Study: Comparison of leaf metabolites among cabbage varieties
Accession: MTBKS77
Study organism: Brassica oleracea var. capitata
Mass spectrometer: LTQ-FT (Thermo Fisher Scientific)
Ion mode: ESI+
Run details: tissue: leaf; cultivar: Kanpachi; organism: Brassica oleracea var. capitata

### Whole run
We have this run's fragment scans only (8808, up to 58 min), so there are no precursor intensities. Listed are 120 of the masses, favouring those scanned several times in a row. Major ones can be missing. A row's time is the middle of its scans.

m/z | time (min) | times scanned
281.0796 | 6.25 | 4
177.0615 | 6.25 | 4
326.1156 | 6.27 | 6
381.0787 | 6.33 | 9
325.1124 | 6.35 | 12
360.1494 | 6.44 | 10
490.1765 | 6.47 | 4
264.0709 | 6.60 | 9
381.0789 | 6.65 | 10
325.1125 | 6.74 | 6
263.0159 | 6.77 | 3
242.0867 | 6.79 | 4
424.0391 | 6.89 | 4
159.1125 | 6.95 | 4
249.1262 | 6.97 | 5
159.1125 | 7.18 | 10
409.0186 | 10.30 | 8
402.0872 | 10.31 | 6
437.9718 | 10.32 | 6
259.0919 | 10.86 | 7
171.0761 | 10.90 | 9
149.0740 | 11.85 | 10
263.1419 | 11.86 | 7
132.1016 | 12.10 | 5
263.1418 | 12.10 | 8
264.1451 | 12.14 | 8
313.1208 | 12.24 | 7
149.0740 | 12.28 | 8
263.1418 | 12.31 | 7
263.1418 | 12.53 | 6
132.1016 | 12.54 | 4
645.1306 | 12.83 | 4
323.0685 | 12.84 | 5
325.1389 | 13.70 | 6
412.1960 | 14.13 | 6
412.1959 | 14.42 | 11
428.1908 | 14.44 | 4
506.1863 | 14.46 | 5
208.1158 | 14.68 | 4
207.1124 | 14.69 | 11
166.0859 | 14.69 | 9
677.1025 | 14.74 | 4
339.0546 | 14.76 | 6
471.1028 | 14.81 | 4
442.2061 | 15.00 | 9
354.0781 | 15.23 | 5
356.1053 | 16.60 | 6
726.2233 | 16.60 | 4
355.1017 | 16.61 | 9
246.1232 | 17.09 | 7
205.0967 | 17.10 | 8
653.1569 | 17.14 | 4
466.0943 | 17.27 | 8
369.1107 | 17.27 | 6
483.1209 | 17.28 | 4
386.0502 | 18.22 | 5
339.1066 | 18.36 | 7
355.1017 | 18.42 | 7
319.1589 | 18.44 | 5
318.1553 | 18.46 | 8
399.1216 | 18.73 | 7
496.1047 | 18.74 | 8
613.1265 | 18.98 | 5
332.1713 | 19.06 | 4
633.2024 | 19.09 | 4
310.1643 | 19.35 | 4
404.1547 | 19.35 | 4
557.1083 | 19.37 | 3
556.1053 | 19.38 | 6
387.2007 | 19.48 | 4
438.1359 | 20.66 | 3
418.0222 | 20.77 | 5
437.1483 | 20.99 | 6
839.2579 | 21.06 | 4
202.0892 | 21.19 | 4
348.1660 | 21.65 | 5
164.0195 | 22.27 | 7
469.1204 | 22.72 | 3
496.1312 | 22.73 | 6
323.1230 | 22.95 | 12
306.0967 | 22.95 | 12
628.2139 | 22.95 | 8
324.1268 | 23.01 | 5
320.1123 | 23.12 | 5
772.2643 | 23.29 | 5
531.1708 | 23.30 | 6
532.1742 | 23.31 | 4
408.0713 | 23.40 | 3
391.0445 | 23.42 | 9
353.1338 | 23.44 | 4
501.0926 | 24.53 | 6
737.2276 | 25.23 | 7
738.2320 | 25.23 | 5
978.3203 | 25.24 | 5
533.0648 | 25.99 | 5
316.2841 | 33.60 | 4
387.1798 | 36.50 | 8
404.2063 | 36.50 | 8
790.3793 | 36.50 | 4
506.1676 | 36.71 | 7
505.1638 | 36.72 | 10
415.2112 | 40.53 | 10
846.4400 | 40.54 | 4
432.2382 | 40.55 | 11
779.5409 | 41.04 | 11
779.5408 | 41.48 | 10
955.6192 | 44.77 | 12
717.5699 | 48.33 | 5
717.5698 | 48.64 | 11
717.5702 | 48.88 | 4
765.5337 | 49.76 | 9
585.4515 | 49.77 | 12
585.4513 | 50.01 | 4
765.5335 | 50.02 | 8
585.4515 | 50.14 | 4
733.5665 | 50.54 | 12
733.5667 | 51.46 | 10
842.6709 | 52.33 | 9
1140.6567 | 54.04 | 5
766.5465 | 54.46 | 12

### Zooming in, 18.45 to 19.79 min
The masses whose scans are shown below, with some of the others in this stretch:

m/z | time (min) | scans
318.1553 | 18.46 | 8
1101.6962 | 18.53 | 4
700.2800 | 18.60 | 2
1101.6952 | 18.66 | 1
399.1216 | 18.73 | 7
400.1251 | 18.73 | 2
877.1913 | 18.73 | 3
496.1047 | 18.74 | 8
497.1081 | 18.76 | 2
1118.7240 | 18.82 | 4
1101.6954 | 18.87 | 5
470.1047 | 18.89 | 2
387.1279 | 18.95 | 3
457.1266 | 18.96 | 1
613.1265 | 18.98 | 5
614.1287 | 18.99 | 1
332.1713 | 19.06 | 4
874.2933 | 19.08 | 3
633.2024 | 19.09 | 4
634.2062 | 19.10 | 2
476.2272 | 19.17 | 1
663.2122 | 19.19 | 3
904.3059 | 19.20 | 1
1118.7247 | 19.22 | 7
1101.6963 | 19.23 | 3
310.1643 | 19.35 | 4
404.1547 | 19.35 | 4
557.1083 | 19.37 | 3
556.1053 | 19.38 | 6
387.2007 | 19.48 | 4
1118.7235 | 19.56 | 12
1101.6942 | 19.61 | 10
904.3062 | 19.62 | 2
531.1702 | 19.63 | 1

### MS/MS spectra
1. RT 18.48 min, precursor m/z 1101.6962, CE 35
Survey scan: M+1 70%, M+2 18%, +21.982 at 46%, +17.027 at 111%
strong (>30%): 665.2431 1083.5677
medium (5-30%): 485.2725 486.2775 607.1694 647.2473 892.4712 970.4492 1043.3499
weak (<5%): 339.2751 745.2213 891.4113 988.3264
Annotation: [M+H]+ of C60H92N8O11; a weak lead is Aureobasidin A, CCC(C)C1NC(=O)C2CCCN2C(=O)C(Cc2ccccc2)N(C)C(=O)C(Cc2ccccc2)NC(=O)C(C(C)C)N(C)C(=O)C(C(C)CC)OC(=O)C(C(C)(C)O)N(C)C(=O)C(CC(C)C)NC(=O)C(C(C)C)N(C)C1=O or something close to it. (p = 0.52).
Annotated peaks:
- 665.2431: C33H37N4O11+
- 607.1694: C29H27N4O11+
- 339.2751: C18H35N4O2+
Ranked candidates for C60H92N8O11 [M+H]+:
- Aureobasidin A, CCC(C)C1NC(=O)C2CCCN2C(=O)C(Cc2ccccc2)N(C)C(=O)C(Cc2ccccc2)NC(=O)C(C(C)C)N(C)C(=O)C(C(C)CC)OC(=O)C(C(C)(C)O)N(C)C(=O)C(CC(C)C)NC(=O)C(C(C)C)N(C)C1=O, p=32%
- CCC(C)C1OC(=O)C(C(C)(C)O)N(C)C(=O)C(CC(C)C)NC(=O)C(C(C)C)N(C)C(=O)C(CC(C)C)NC(=O)C2CCCN2C(=O)C(Cc2ccccc2)N(C)C(=O)C(Cc2ccccc2)NC(=O)C(C(C)C)N(C)C1=O, p=4%
- something else, p=64%

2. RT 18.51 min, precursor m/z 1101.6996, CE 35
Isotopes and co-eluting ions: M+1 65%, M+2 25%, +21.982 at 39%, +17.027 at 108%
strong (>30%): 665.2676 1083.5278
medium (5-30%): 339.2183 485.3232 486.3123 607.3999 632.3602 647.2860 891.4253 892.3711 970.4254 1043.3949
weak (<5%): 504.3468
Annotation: [M+H]+ of C60H92N8O11; a weak lead is Aureobasidin A, CCC(C)C1NC(=O)C2CCCN2C(=O)C(Cc2ccccc2)N(C)C(=O)C(Cc2ccccc2)NC(=O)C(C(C)C)N(C)C(=O)C(C(C)CC)OC(=O)C(C(C)(C)O)N(C)C(=O)C(CC(C)C)NC(=O)C(C(C)C)N(C)C1=O or something close to it. (p = 0.56)

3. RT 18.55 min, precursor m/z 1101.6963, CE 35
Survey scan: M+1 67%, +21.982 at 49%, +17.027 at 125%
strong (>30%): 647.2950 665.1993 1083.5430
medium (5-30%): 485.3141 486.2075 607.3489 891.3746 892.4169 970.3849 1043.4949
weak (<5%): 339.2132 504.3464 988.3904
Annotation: [M+H]+ of C60H92N8O11; a weak lead is Aureobasidin A, CCC(C)C1NC(=O)C2CCCN2C(=O)C(Cc2ccccc2)N(C)C(=O)C(Cc2ccccc2)NC(=O)C(C(C)C)N(C)C(=O)C(C(C)CC)OC(=O)C(C(C)(C)O)N(C)C(=O)C(CC(C)C)NC(=O)C(C(C)C)N(C)C1=O or something close to it. A better scan would help confirm this. (p = 0.52).
Annotated peaks:
- 665.1993: C29H29N8O11+

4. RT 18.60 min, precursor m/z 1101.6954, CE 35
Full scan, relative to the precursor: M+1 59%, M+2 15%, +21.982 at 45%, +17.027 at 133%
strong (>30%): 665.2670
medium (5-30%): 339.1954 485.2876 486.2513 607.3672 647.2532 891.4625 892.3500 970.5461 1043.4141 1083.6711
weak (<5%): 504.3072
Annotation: [M+H]+ of C60H92N8O11; a weak lead is Aureobasidin A, CCC(C)C1NC(=O)C2CCCN2C(=O)C(Cc2ccccc2)N(C)C(=O)C(Cc2ccccc2)NC(=O)C(C(C)C)N(C)C(=O)C(C(C)CC)OC(=O)C(C(C)(C)O)N(C)C(=O)C(CC(C)C)NC(=O)C(C(C)C)N(C)C1=O or something close to it. (p = 0.52). Likely class: Peptidomimetics. A better scan would help confirm this.
Annotated peaks:
- 970.5461: C54H76N5O11+
- 891.4625: C45H63N8O11+

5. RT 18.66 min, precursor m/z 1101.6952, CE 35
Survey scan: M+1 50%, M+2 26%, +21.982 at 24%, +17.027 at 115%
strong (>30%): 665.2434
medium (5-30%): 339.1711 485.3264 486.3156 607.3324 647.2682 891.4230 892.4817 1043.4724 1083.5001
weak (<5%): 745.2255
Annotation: [M+H]+ of C60H92N8O11; a weak lead is Aureobasidin A, CCC(C)C1NC(=O)C2CCCN2C(=O)C(Cc2ccccc2)N(C)C(=O)C(Cc2ccccc2)NC(=O)C(C(C)C)N(C)C(=O)C(C(C)CC)OC(=O)C(C(C)(C)O)N(C)C(=O)C(CC(C)C)NC(=O)C(C(C)C)N(C)C1=O or something close to it. A better scan would help confirm this. (p = 0.52).
Annotated peaks:
- 892.4817: C46H66N7O11+
- 665.2434: C33H37N4O11+

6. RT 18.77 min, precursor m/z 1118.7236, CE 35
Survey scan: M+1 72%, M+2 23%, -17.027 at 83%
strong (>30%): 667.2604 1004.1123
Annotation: Best ion formula, uncertain: C60H96N9O11+. Another ion of the same compound would help confirm this. Much of the strong signal is not assigned to this ion.

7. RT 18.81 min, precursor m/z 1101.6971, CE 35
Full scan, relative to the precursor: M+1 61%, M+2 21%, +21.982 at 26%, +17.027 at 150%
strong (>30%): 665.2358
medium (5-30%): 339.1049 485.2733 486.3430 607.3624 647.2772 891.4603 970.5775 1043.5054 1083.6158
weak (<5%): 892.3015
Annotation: [M+H]+ of C60H92N8O11; a weak lead is Aureobasidin A, CCC(C)C1NC(=O)C2CCCN2C(=O)C(Cc2ccccc2)N(C)C(=O)C(Cc2ccccc2)NC(=O)C(C(C)C)N(C)C(=O)C(C(C)CC)OC(=O)C(C(C)(C)O)N(C)C(=O)C(CC(C)C)NC(=O)C(C(C)C)N(C)C1=O or something close to it. (p = 0.52). Likely class: Peptidomimetics. A better scan would help confirm this.
Annotated peaks:
- 891.4603: C45H63N8O11+
- 665.2358: C30H33N8O10+

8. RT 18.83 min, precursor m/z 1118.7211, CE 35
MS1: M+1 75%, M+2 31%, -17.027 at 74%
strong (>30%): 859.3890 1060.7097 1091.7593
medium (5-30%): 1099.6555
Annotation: Best ion formula, uncertain: C60H96N9O11+. Another ion of the same compound would help confirm this. Much of the strong signal is not assigned to this ion.

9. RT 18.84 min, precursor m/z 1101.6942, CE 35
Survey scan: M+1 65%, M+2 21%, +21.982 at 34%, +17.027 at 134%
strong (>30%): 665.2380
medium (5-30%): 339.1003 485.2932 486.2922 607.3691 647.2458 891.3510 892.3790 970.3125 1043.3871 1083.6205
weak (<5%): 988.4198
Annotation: [M+H]+ of C60H92N8O11; a weak lead is Aureobasidin A, CCC(C)C1NC(=O)C2CCCN2C(=O)C(Cc2ccccc2)N(C)C(=O)C(Cc2ccccc2)NC(=O)C(C(C)C)N(C)C(=O)C(C(C)CC)OC(=O)C(C(C)(C)O)N(C)C(=O)C(CC(C)C)NC(=O)C(C(C)C)N(C)C1=O or something close to it. (p = 0.52). Likely class: Peptidomimetics. A better scan would help confirm this.
Annotated peaks:
- 665.2380: C30H33N8O10+

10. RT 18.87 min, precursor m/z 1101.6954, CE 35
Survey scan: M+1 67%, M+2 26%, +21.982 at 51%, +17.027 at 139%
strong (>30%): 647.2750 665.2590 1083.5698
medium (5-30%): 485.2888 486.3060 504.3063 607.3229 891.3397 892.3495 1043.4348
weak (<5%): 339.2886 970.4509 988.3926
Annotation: [M+H]+ of C60H92N8O11; a weak lead is Aureobasidin A, CCC(C)C1NC(=O)C2CCCN2C(=O)C(Cc2ccccc2)N(C)C(=O)C(Cc2ccccc2)NC(=O)C(C(C)C)N(C)C(=O)C(C(C)CC)OC(=O)C(C(C)(C)O)N(C)C(=O)C(CC(C)C)NC(=O)C(C(C)C)N(C)C1=O or something close to it. (p = 0.56).
Annotated peaks:
- 665.2590: C32H37N6O10+

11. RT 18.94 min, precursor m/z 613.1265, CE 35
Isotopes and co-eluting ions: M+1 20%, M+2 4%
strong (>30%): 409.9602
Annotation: Reads as inorganic or metal-containing ion. (p = 0.65)

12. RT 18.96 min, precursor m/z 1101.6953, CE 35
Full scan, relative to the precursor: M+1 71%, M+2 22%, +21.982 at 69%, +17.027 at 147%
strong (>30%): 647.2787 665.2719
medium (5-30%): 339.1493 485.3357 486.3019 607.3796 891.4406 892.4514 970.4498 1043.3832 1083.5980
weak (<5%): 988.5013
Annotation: [M+H]+ of C60H92N8O11; a weak lead is Aureobasidin A, CCC(C)C1NC(=O)C2CCCN2C(=O)C(Cc2ccccc2)N(C)C(=O)C(Cc2ccccc2)NC(=O)C(C(C)C)N(C)C(=O)C(C(C)CC)OC(=O)C(C(C)(C)O)N(C)C(=O)C(CC(C)C)NC(=O)C(C(C)C)N(C)C1=O or something close to it. (p = 0.56)

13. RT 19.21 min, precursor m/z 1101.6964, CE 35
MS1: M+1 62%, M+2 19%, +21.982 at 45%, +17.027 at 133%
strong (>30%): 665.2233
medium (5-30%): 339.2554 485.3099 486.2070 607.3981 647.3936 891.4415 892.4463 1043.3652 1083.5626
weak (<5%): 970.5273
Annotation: [M+H]+ of C60H92N8O11; a weak lead is Aureobasidin A, CCC(C)C1NC(=O)C2CCCN2C(=O)C(Cc2ccccc2)N(C)C(=O)C(Cc2ccccc2)NC(=O)C(C(C)C)N(C)C(=O)C(C(C)CC)OC(=O)C(C(C)(C)O)N(C)C(=O)C(CC(C)C)NC(=O)C(C(C)C)N(C)C1=O or something close to it. (p = 0.56).
Annotated peaks:
- 665.2233: C31H33N6O11+

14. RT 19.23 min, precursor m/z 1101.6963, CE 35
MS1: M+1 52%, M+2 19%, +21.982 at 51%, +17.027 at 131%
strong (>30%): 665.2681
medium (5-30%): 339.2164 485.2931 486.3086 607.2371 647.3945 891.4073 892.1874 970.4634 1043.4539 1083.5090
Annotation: [M+H]+ of C60H92N8O11; a weak lead is Aureobasidin A, CCC(C)C1NC(=O)C2CCCN2C(=O)C(Cc2ccccc2)N(C)C(=O)C(Cc2ccccc2)NC(=O)C(C(C)C)N(C)C(=O)C(C(C)CC)OC(=O)C(C(C)(C)O)N(C)C(=O)C(CC(C)C)NC(=O)C(C(C)C)N(C)C1=O or something close to it. (p = 0.56)

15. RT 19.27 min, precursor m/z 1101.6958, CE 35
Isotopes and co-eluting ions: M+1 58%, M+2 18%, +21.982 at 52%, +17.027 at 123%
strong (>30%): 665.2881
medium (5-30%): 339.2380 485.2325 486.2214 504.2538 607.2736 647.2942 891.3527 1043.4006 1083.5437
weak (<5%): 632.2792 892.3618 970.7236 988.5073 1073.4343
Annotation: [M+H]+ of C60H92N8O11; a weak lead is Aureobasidin A, CCC(C)C1NC(=O)C2CCCN2C(=O)C(Cc2ccccc2)N(C)C(=O)C(Cc2ccccc2)NC(=O)C(C(C)C)N(C)C(=O)C(C(C)CC)OC(=O)C(C(C)(C)O)N(C)C(=O)C(CC(C)C)NC(=O)C(C(C)C)N(C)C1=O or something close to it. (p = 0.52).
Ranked candidates for C60H92N8O11 [M+H]+:
- Aureobasidin A, CCC(C)C1NC(=O)C2CCCN2C(=O)C(Cc2ccccc2)N(C)C(=O)C(Cc2ccccc2)NC(=O)C(C(C)C)N(C)C(=O)C(C(C)CC)OC(=O)C(C(C)(C)O)N(C)C(=O)C(CC(C)C)NC(=O)C(C(C)C)N(C)C1=O, p=32%
- something else, p=68%

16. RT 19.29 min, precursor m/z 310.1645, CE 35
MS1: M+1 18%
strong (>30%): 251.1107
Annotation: Best ion formula, uncertain: C16H24NO5+. A better scan would help confirm this. Much of the strong signal is not assigned to this ion.

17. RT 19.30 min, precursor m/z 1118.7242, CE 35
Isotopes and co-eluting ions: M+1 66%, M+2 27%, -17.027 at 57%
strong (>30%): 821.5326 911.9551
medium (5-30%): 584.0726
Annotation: Best ion formula, uncertain: C60H96N9O11+. Another ion of the same compound would help confirm this. Much of the strong signal is not assigned to this ion.

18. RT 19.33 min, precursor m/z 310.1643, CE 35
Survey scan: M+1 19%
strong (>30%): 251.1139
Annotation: [M]+ of C16H24NO5; best candidate, uncertain: Sinapine, COc1cc(C=CC(=O)OCC[N+](C)(C)C)cc(OC)c1O. A better scan would help confirm this. (p = 0.59).
Ranked candidates for C16H24NO5 [M]+:
- Sinapine, COc1cc(C=CC(=O)OCC[N+](C)(C)C)cc(OC)c1O, p=59%
- COc1cc(C=CC(=O)OCC[N+](C)(C)C)c(OC)cc1O, p=11%
- something else, p=30%

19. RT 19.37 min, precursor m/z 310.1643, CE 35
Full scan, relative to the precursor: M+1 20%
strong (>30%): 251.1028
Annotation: Best ion formula, uncertain: C16H24NO5+. A better scan would help confirm this. Much of the strong signal is not assigned to this ion.

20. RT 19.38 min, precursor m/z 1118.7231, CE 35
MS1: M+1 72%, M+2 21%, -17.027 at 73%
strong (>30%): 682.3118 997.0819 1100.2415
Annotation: Best ion formula, uncertain: C60H96N9O11+. Another ion of the same compound would help confirm this. Much of the strong signal is not assigned to this ion.

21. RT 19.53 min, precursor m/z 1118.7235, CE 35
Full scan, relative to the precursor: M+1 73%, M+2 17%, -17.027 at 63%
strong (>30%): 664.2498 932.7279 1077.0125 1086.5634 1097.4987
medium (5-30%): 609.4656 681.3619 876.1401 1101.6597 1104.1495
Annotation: Best ion formula, uncertain: C60H96N9O11+. Another ion of the same compound would help confirm this. Much of the strong signal is not assigned to this ion.

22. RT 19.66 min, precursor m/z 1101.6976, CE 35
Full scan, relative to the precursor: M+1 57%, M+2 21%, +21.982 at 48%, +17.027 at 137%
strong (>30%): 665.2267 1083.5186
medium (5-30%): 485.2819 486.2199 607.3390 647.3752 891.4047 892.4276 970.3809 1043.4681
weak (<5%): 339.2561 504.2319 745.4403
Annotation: [M+H]+ of C60H92N8O11; a weak lead is Aureobasidin A, CCC(C)C1NC(=O)C2CCCN2C(=O)C(Cc2ccccc2)N(C)C(=O)C(Cc2ccccc2)NC(=O)C(C(C)C)N(C)C(=O)C(C(C)CC)OC(=O)C(C(C)(C)O)N(C)C(=O)C(CC(C)C)NC(=O)C(C(C)C)N(C)C1=O or something close to it. A better scan would help confirm this. (p = 0.53)

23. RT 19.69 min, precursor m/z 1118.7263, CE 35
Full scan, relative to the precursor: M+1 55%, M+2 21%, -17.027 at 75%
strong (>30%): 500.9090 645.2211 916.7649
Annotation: Best ion formula, uncertain: C60H96N9O11+. Another ion of the same compound would help confirm this. (p = 0.68)

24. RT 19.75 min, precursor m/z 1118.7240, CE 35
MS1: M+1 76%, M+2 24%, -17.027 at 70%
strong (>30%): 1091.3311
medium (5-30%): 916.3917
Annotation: Best ion formula, uncertain: C60H96N9O11+. Another ion of the same compound would help confirm this. Much of the strong signal is not assigned to this ion.

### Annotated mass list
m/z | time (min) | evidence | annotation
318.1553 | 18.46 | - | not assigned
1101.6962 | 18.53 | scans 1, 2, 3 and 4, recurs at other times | tentatively Aureobasidin A or an isomer, C60H92N8O11 [M+H]+ (perhaps background, or a peak's tail)
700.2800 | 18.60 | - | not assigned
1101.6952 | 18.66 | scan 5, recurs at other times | tentatively Aureobasidin A or an isomer, C60H92N8O11 [M+H]+ (perhaps background, or a peak's tail)
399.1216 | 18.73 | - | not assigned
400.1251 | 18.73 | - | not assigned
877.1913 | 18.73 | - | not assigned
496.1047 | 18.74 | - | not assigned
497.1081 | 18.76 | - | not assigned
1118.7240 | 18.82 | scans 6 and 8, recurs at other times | tentatively C60H96N9O11+ (the spectrum may be mixed) (perhaps background, or a peak's tail)
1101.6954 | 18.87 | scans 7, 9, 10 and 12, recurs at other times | tentatively Aureobasidin A or an isomer, C60H92N8O11 [M+H]+ (perhaps background, or a peak's tail)
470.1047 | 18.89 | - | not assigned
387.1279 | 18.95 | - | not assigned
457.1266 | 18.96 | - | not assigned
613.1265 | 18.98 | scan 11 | probably an inorganic or metal-containing ion
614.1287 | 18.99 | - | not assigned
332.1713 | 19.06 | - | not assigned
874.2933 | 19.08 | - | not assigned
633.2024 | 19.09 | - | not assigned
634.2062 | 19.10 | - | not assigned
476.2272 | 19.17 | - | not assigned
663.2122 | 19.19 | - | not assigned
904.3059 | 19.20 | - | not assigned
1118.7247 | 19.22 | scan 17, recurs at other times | tentatively C60H96N9O11+ (the spectrum may be mixed) (perhaps background, or a peak's tail)
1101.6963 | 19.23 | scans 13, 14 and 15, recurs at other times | tentatively Aureobasidin A or an isomer, C60H92N8O11 [M+H]+ (perhaps background, or a peak's tail)
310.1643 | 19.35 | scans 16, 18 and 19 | tentatively Sinapine, C16H24NO5 [M]+
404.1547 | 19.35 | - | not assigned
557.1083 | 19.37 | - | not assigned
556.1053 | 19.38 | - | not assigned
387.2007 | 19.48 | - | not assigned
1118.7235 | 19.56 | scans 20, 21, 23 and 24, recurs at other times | tentatively C60H96N9O11+ (the spectrum may be mixed) (perhaps background, or a peak's tail)
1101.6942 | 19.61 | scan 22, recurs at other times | tentatively Aureobasidin A or an isomer, C60H92N8O11 [M+H]+ (perhaps background, or a peak's tail)
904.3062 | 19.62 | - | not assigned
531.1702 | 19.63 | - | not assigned